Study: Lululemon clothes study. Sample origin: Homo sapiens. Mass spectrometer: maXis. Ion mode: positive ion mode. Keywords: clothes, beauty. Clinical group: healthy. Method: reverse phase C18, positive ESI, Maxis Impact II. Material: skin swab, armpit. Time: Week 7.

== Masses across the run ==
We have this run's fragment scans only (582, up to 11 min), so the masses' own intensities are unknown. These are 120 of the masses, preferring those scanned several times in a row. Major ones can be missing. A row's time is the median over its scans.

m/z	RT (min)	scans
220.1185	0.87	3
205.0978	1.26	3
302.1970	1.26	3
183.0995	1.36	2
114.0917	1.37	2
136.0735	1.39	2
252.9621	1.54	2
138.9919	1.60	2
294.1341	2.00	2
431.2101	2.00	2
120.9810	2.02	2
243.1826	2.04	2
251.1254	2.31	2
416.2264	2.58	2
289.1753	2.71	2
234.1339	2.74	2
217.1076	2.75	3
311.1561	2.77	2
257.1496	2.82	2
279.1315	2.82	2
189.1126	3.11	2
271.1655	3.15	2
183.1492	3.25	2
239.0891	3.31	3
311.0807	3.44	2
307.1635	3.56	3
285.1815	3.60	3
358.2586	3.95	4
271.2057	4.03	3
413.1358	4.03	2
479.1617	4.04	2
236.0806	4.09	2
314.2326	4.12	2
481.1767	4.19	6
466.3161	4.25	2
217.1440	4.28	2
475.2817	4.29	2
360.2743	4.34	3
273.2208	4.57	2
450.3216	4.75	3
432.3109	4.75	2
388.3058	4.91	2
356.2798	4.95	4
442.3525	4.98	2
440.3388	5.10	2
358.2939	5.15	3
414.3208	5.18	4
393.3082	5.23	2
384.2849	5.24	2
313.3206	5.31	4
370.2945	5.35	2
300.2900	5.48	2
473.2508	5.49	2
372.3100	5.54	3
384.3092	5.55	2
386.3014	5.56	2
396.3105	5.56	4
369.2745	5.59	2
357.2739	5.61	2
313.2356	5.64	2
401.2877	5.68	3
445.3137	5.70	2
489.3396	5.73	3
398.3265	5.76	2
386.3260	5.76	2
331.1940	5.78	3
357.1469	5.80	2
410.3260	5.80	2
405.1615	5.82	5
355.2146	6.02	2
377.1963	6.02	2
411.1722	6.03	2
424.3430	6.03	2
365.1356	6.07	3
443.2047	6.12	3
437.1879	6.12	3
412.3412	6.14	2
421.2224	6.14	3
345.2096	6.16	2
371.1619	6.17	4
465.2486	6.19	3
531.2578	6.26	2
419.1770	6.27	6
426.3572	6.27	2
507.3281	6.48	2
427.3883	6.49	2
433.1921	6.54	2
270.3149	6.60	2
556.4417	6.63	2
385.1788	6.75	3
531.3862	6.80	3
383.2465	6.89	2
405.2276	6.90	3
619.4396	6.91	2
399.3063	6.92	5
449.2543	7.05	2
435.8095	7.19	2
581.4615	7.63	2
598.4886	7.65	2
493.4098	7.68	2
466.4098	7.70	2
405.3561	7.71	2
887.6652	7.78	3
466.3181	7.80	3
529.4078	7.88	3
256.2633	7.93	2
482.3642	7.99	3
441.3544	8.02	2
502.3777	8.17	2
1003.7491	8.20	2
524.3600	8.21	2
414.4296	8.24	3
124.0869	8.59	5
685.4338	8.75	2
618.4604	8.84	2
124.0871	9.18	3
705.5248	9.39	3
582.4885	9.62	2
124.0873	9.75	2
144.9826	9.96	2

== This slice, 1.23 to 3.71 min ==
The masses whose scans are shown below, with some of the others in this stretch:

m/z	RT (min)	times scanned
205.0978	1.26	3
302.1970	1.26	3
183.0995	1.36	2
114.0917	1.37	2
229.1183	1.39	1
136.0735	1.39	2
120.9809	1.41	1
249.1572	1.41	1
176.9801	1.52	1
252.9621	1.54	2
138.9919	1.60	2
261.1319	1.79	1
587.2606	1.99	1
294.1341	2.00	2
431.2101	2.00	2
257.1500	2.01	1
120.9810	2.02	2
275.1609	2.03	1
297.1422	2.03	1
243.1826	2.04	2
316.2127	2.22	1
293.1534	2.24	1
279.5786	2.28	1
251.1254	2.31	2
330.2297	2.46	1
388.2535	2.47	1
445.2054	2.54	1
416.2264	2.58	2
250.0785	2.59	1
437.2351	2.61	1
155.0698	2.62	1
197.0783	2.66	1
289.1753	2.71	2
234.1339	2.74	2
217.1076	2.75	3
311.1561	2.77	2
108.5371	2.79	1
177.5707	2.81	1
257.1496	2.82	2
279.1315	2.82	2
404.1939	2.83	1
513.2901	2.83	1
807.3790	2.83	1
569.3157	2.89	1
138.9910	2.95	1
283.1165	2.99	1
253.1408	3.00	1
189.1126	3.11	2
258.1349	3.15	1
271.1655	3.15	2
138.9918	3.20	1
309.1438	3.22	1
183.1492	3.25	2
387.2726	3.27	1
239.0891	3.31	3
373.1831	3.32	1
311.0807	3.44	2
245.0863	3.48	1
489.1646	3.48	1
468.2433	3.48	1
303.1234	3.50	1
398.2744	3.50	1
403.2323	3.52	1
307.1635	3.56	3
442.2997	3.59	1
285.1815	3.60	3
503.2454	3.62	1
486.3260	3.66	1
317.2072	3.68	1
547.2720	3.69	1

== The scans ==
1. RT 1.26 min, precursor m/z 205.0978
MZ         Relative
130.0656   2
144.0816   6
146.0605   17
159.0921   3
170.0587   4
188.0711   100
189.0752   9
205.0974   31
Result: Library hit: Tryptophan; C11H12N2O2; [M+H]+; NC(Cc1c[nH]c2ccccc12)C(=O)O. Ambiguous: O=C(O)CNCc1c[nH]c2ccccc12 fits too. Class: Indoles and derivatives.
Peak formulas, by exact mass: 144.0816 C10H10N+ (CH3NO2 lost); 146.0605 C9H8NO+ (C2H5NO lost); 159.0921 C10H11N2+ (CH2O2 lost); 170.0587 C11H8NO+ (H2O + NH3 lost); 188.0711 C11H10NO2+ (NH3 lost); 205.0974 precursor

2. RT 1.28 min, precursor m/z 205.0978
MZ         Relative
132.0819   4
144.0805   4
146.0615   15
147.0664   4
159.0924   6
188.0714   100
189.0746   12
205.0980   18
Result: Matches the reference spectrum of Tryptophan. Formula C11H12N2O2, ion [M+H]+, structure c1cccc2[nH]cc(CC(N)C(=O)O)c12. Could also be O=C(O)CNCc1c[nH]c2ccccc12.
Peak formulas, by exact mass: 132.0819 C9H10N+ (C2H3NO2 lost); 144.0805 C10H10N+ (CH3NO2 lost); 146.0615 C9H8NO+ (C2H5NO lost); 159.0924 C10H11N2+ (CH2O2 lost); 188.0714 C11H10NO2+ (NH3 lost); 205.0980 precursor

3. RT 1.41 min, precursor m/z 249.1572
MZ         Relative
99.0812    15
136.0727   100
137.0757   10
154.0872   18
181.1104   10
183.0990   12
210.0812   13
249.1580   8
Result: Ion formula C12H22N2NaO2+; adduct and structure open. (p = 0.98).
Peak formulas, by exact mass: 99.0812 C6H11O+; 136.0727 C6H11NNaO+; 154.0872 C8H12NO2+ (C4H10NNa lost); 249.1580 precursor

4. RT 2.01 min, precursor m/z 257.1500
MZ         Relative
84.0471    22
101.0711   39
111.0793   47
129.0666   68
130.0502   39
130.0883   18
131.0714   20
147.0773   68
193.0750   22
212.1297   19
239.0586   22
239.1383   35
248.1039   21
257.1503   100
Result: Ion formula C12H21N2O4+; adduct and structure open. (p = 0.98). Class: Carboxylic acids and derivatives.
Peak formulas, by exact mass: 101.0711 C4H9N2O+; 111.0793 C7H11O+; 129.0666 C5H9N2O2+; 130.0502 C5H8NO3+; 147.0773 C5H11N2O3+; 212.1297 C11H18NO3+ (CH3NO lost); 239.1383 C12H19N2O3+ (H2O lost); 257.1503 precursor

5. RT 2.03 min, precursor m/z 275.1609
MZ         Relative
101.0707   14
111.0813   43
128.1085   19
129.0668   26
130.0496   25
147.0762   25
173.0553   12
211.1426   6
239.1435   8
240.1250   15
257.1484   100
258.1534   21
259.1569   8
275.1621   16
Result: Ion formula C12H23N2O5+; adduct and structure open. (p = 0.99). Class: Carboxylic acids and derivatives.
Peak formulas, by exact mass: 101.0707 C4H9N2O+; 111.0813 C7H11O+; 128.1085 C7H14NO+; 129.0668 C5H9N2O2+; 130.0496 C5H8NO3+; 147.0762 C5H11N2O3+; 173.0553 C6H9N2O4+; 211.1426 C11H19N2O2+ (CH2O2 + H2O lost); 240.1250 C12H18NO4+ (H2O + NH3 lost); 257.1484 C12H21N2O4+ (H2O lost); 275.1621 precursor

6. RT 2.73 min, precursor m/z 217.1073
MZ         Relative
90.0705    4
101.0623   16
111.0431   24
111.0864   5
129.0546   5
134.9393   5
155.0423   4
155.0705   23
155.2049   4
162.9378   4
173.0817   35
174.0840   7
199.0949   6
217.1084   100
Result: [M+H]+ of C10H16O5; best candidate, uncertain: Lactone G (AA-DEG), O=C1CCCCC(=O)OCCOCCO1. This scan alone may not settle the call. (p = 0.58).
Structure candidates for C10H16O5 [M+H]+, most likely first: 58% Lactone G (AA-DEG), O=C1CCCCC(=O)OCCOCCO1; 42% something else
Peak formulas, by exact mass: 111.0431 C6H7O2+; 129.0546 C6H9O3+ (C4H8O2 lost); 155.0705 C8H11O3+ (C2H6O2 lost); 173.0817 C8H13O4+ (C2H4O lost); 199.0949 C10H15O4+ (H2O lost); 217.1084 precursor

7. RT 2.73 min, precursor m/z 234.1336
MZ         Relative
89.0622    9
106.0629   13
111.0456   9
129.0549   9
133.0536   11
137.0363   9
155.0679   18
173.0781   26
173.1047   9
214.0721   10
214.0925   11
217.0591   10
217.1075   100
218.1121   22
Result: Appears at about the same time as scan 6, and together they fit one molecule, C10H16O5, as [M+H]+ there and [M+NH4]+ here. That would make the ion C10H20NO5+.
Structure candidates, most likely first: 21% Lactone G (AA-DEG), O=C1CCCCC(=O)OCCOCCO1 as [M+NH4]+; 6% Hopantenic acid, CC(C)(CO)C(O)C(=O)NCCCC(=O)O as [M+H]+; 73% something else
Peak formulas, by exact mass: 111.0456 C6H7O2+; 129.0549 C6H9O3+; 217.1075 C10H17O5+ (NH3 lost)

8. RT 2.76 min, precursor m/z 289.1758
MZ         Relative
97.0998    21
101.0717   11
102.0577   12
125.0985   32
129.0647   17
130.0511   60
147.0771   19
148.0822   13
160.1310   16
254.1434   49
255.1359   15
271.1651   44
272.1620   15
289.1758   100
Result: Likely formula C13H24N2O5 ([M+H]+, ion C13H25N2O5+). (p = 0.94). Class: Carboxylic acids and derivatives.
Structure candidates for C13H24N2O5 [M+H]+, most likely first: 18% 5-amino-2-(3-hydroxyoctanoylamino)-5-oxopentanoic acid, CCCCCC(O)CC(=O)NC(CCC(N)=O)C(=O)O (in silico); 6% CCCCC(C)(O)CC(=O)NC(CCC(N)=O)C(=O)O; 76% something else
Peak formulas, by exact mass: 97.0998 C7H13+; 101.0717 C4H9N2O+; 129.0647 C5H9N2O2+; 130.0511 C5H8NO3+; 147.0771 C5H11N2O3+; 255.1359 C12H19N2O4+; 271.1651 C13H23N2O4+ (H2O lost); 289.1758 precursor

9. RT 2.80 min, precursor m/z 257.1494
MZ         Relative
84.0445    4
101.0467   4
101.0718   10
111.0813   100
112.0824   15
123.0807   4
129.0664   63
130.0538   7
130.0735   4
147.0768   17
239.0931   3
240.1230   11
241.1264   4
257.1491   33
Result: Ion formula C12H21N2O4+; adduct and structure open. (p = 1.00).
Peak formulas, by exact mass: 101.0718 C4H9N2O+; 111.0813 C7H11O+; 129.0664 C5H9N2O2+; 147.0768 C5H11N2O3+; 240.1230 C12H18NO4+ (NH3 lost); 257.1491 precursor

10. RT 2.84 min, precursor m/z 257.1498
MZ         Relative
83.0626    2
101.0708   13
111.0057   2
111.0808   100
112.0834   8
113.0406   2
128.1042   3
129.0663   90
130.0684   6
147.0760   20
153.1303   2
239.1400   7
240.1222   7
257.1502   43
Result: Ion formula C12H21N2O4+; adduct and structure open. (p = 1.00).
Peak formulas, by exact mass: 101.0708 C4H9N2O+; 111.0808 C7H11O+; 129.0663 C5H9N2O2+; 147.0760 C5H11N2O3+; 239.1400 C12H19N2O3+ (H2O lost); 240.1222 C12H18NO4+ (NH3 lost); 257.1502 precursor

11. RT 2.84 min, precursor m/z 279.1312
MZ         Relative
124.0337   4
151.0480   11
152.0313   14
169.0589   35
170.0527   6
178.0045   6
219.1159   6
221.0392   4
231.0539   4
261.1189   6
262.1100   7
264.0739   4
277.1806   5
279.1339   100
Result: Likely formula C12H20N2O4 ([M+Na]+, ion C12H20N2NaO4+). (p = 0.92). Class: Carboxylic acids and derivatives. This ion alone may not settle the call.
Peak formulas, by exact mass: 151.0480 C5H8N2NaO2+; 152.0313 C5H7NNaO3+; 261.1189 C12H18N2NaO3+ (H2O lost); 279.1339 precursor

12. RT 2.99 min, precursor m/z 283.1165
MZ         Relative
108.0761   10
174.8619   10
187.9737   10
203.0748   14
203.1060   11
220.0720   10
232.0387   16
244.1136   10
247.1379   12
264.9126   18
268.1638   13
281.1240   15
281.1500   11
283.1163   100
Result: Ion formula probably C14H19O6+. This ion alone may not settle the call.

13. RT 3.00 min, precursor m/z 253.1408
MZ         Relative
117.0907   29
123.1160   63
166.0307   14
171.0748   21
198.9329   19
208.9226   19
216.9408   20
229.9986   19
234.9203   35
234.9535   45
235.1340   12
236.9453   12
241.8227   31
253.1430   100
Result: Ion formula probably C12H22NaO4+. This scan alone may not settle the call.

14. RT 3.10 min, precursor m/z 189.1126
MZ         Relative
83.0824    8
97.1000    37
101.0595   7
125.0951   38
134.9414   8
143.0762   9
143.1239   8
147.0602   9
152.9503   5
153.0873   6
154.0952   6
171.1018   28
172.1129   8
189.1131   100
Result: [M+H]+ of C9H16O4; best candidate, uncertain: Azelaic acid, O=C(O)CCCCCCCC(=O)O. (p = 0.64). Class: Fatty Acyls. This scan alone may not settle the call.
Structure candidates for C9H16O4 [M+H]+, most likely first: 64% Azelaic acid, O=C(O)CCCCCCCC(=O)O; 36% something else
Peak formulas, by exact mass: 97.1000 C7H13+ (C2H4O4 lost); 101.0595 C5H9O2+ (C4H8O2 lost); 125.0951 C8H13O+ (CH2O2 + H2O lost); 171.1018 C9H15O3+ (H2O lost); 189.1131 precursor

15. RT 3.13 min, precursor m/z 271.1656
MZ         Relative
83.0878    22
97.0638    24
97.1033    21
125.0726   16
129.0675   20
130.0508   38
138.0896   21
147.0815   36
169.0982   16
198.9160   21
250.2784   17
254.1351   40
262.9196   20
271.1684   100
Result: Ion formula C13H23N2O4+; adduct and structure open. This scan alone may not settle the call.

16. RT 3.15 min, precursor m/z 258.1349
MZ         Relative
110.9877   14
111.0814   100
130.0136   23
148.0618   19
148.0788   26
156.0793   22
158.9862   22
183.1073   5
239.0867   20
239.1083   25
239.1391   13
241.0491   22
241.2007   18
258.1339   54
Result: Ion formula probably C12H20NO5+. This scan alone may not settle the call. (p = 0.80).
Peak formulas, by exact mass: 111.0814 C7H11O+; 130.0136 C4H4NO4+; 148.0618 C5H10NO4+; 156.0793 C11H10N+; 258.1339 precursor

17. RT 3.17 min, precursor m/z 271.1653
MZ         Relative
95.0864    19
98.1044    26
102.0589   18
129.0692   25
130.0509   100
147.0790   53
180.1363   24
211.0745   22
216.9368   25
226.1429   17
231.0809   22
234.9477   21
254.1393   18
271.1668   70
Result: Ion formula C13H23N2O4+; adduct and structure open. (p = 0.90). Class: Carboxylic acids and derivatives.
Peak formulas, by exact mass: 95.0864 C7H11+; 129.0692 C10H9+; 130.0509 C5H8NO3+; 147.0790 C10H11O+; 180.1363 C11H18NO+ (C2H5NO3 lost); 226.1429 C12H20NO3+ (CH3NO lost); 254.1393 C13H20NO4+ (NH3 lost); 271.1668 precursor

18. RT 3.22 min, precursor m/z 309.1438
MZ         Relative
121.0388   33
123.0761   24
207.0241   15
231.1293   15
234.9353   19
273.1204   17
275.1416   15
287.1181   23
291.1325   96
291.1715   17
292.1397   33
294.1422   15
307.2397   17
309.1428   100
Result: Likely formula C15H20N2O5 ([M+H]+, ion C15H21N2O5+). This scan alone may not settle the call. (p = 0.78).
Peak formulas, by exact mass: 121.0388 C6H5N2O+; 123.0761 C3H11N2O3+; 273.1204 C15H17N2O3+ (2 H2O lost); 291.1325 C15H19N2O4+ (H2O lost); 309.1428 precursor

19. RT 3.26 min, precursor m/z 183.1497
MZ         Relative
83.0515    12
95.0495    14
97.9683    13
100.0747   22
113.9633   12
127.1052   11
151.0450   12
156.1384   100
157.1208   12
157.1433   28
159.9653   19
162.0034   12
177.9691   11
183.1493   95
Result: Ion formula C10H19N2O+; adduct and structure open. This scan alone may not settle the call.

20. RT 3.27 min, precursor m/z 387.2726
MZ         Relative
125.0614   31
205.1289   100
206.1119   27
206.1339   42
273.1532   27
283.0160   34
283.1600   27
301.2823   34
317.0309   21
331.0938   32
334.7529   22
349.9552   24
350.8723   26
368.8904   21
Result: Ion formula probably C20H36N4NaO2+. This scan alone may not settle the call. Some main peaks are unassigned, so the spectrum may be mixed.

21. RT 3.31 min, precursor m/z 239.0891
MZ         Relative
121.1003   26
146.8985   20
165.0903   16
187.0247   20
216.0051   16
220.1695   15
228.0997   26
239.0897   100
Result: Ion formula probably C10H16NaO5+. This ion alone may not settle the call.

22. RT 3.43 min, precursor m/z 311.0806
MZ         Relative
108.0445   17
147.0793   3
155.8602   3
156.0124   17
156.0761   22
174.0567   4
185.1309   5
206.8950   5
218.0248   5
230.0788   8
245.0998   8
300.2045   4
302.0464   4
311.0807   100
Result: [M+H]+ of C12H14N4O4S; best candidate, uncertain: Sulfadimethoxine, COc1cc(NS(=O)(=O)c2ccc(N)cc2)nc(OC)n1. (p = 0.56).
Structure candidates for C12H14N4O4S [M+H]+, most likely first: 56% Sulfadimethoxine, COc1cc(NS(=O)(=O)c2ccc(N)cc2)nc(OC)n1; 11% Sulfadoxine, COc1ncnc(NS(=O)(=O)c2ccc(N)cc2)c1OC; 10% sulphamoprine, COc1cc(OC)nc(NS(=O)(=O)c2ccc(N)cc2)n1; 23% something else
Peak formulas, by exact mass: 108.0445 C6H6NO+; 156.0124 C6H6NO2S+; 156.0761 C6H10N3O2+; 311.0807 precursor

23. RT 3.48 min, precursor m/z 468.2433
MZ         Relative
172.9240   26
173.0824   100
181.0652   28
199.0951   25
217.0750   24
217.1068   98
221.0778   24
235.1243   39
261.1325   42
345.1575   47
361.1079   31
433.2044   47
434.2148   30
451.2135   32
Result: Ion formula C20H38NO11+; adduct and structure open. (p = 0.96). Class: Carboxylic acids and derivatives. This scan alone may not settle the call.
Peak formulas, by exact mass: 173.0824 C8H13O4+; 181.0652 C13H9O+; 199.0951 C10H15O4+; 217.1068 C10H17O5+; 261.1325 C12H21O6+; 433.2044 C20H33O10+ (H2O + NH3 lost); 451.2135 C20H35O11+ (NH3 lost)

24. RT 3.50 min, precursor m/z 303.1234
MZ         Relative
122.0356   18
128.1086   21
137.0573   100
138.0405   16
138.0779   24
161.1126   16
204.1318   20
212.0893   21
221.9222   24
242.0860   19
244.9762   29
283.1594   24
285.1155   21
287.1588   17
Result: Ion formula probably C17H19O5+. This scan alone may not settle the call. Some main peaks are unassigned, so the spectrum may be mixed.

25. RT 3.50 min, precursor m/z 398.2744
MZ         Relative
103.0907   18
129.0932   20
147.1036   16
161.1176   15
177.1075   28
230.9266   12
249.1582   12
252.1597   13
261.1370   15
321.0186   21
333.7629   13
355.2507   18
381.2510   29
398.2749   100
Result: Ion formula probably C18H40NO8+. This ion alone may not settle the call.

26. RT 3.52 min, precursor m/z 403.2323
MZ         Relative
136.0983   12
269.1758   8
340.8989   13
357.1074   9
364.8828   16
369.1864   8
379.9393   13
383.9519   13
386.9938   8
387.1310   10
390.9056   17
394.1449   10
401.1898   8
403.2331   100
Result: Ion formula probably C18H36NaO8+. This ion alone may not settle the call.

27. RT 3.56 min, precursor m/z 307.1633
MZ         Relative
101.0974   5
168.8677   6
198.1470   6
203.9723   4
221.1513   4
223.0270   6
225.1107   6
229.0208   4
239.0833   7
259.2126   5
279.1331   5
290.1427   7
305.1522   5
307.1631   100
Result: Ion formula probably C14H24N2NaO4+. This ion alone may not settle the call.

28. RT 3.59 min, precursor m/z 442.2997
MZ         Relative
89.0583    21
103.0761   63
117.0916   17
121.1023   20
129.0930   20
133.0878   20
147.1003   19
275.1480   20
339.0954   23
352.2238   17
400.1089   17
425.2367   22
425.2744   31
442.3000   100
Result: Mass differences fit NH3 to 425.2744. Low-mass fragments fit 121.1023 C9H13+, 89.0583 C4H9O2+. Commonly read as 89.0583 (polyethylene glycol unit), though other structures fit. No confident formula. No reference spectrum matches.

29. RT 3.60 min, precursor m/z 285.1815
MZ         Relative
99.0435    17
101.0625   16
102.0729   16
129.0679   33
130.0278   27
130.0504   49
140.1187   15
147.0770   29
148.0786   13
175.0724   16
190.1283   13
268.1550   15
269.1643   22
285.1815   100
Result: Ion formula C14H25N2O4+; adduct and structure open. This scan alone may not settle the call.

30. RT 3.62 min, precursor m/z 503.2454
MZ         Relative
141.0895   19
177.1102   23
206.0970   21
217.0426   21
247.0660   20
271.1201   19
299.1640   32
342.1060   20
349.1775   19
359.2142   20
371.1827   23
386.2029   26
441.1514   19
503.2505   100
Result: Ion formula C22H40NaO11+; adduct and structure open. This ion alone may not settle the call.

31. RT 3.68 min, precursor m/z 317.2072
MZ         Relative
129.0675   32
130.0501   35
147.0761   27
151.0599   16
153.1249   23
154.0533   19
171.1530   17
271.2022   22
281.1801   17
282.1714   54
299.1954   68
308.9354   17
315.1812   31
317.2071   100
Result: Likely formula C15H28N2O5 ([M+H]+, ion C15H29N2O5+). (p = 0.70).
Peak formulas, by exact mass: 129.0675 C5H9N2O2+; 130.0501 C5H8NO3+; 147.0761 C5H11N2O3+; 151.0599 C5H11O5+; 271.2022 C14H27N2O3+ (CH2O2 lost); 282.1714 C15H24NO4+ (H2O + NH3 lost); 299.1954 C15H27N2O4+ (H2O lost); 317.2071 precursor

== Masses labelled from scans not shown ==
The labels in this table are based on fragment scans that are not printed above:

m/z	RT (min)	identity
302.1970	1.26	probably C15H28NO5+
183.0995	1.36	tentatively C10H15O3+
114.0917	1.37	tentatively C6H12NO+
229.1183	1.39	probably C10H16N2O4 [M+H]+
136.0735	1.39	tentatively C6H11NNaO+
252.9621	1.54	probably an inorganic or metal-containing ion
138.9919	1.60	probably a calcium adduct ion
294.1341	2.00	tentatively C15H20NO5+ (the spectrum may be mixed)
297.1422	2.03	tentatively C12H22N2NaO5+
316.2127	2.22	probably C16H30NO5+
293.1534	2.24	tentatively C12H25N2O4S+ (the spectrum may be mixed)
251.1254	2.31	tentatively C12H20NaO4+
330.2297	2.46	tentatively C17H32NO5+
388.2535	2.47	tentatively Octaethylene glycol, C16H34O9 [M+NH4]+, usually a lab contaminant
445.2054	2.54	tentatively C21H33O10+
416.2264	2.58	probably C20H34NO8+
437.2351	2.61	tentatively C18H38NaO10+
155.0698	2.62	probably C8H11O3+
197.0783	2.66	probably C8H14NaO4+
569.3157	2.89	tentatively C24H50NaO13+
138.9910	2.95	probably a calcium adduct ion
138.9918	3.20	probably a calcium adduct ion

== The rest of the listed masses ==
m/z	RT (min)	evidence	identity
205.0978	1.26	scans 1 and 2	putatively Tryptophan or an isomer, C11H12N2O2 [M+H]+
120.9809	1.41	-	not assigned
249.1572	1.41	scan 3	C12H22N2NaO2+
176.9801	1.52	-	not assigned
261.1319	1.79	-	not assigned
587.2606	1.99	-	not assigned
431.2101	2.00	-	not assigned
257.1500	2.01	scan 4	C12H21N2O4+
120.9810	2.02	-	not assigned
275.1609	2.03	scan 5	C12H23N2O5+
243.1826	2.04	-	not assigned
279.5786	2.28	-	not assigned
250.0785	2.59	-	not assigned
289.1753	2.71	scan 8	probably C13H24N2O5 [M+H]+
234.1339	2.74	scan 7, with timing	probably [M+NH4]+ of the molecule that gives 217.1076 (tentatively Lactone G (AA-DEG)), usually a lab contaminant
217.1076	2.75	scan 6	tentatively Lactone G (AA-DEG), C10H16O5 [M+H]+, usually a lab contaminant
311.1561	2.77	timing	probably [M+Na]+ of the molecule that gives 289.1753 (C13H24N2O5)
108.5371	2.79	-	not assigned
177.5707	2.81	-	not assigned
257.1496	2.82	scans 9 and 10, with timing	probably [M+H]+ of the molecule that gives 279.1315 (C12H20N2O4)
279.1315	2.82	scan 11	probably C12H20N2O4 [M+Na]+
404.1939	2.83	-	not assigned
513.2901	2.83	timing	probably [2M+H]+ of the molecule that gives 279.1315 (C12H20N2O4)
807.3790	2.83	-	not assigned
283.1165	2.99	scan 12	tentatively C14H19O6+
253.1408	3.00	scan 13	tentatively C12H22NaO4+
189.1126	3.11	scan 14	tentatively Azelaic acid, C9H16O4 [M+H]+
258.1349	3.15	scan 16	tentatively C12H20NO5+
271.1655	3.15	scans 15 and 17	probably C13H23N2O4+
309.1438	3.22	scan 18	probably C15H20N2O5 [M+H]+
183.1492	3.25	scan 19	probably C10H19N2O+
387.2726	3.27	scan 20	tentatively C20H36N4NaO2+ (the spectrum may be mixed)
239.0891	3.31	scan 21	tentatively C10H16NaO5+
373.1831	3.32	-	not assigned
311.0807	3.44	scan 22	tentatively Sulfadimethoxine, C12H14N4O4S [M+H]+, often an added standard
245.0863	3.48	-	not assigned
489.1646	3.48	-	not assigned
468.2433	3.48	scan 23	probably C20H38NO11+
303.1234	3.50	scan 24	tentatively C17H19O5+ (the spectrum may be mixed)
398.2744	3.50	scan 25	tentatively C18H40NO8+
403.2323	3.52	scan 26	tentatively C18H36NaO8+
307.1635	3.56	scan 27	tentatively C14H24N2NaO4+
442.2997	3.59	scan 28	not assigned
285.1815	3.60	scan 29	probably C14H25N2O4+
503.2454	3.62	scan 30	probably C22H40NaO11+
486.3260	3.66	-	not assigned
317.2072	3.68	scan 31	probably C15H28N2O5 [M+H]+
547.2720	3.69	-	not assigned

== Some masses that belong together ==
- At 2.71 min, 2 masses probably come from one molecule, C13H24N2O5: 289.1753 [M+H]+ and 311.1561 [M+Na]+.
- At 2.75 min, 2 masses probably come from one molecule, tentatively Lactone G (AA-DEG) (C10H16O5), usually a lab contaminant: 217.1076 [M+H]+ and 234.1339 [M+NH4]+.
- At 2.82 min, 3 masses probably come from one molecule, C12H20N2O4: 279.1315 [M+Na]+, 257.1496 [M+H]+ and 513.2901 [2M+H]+.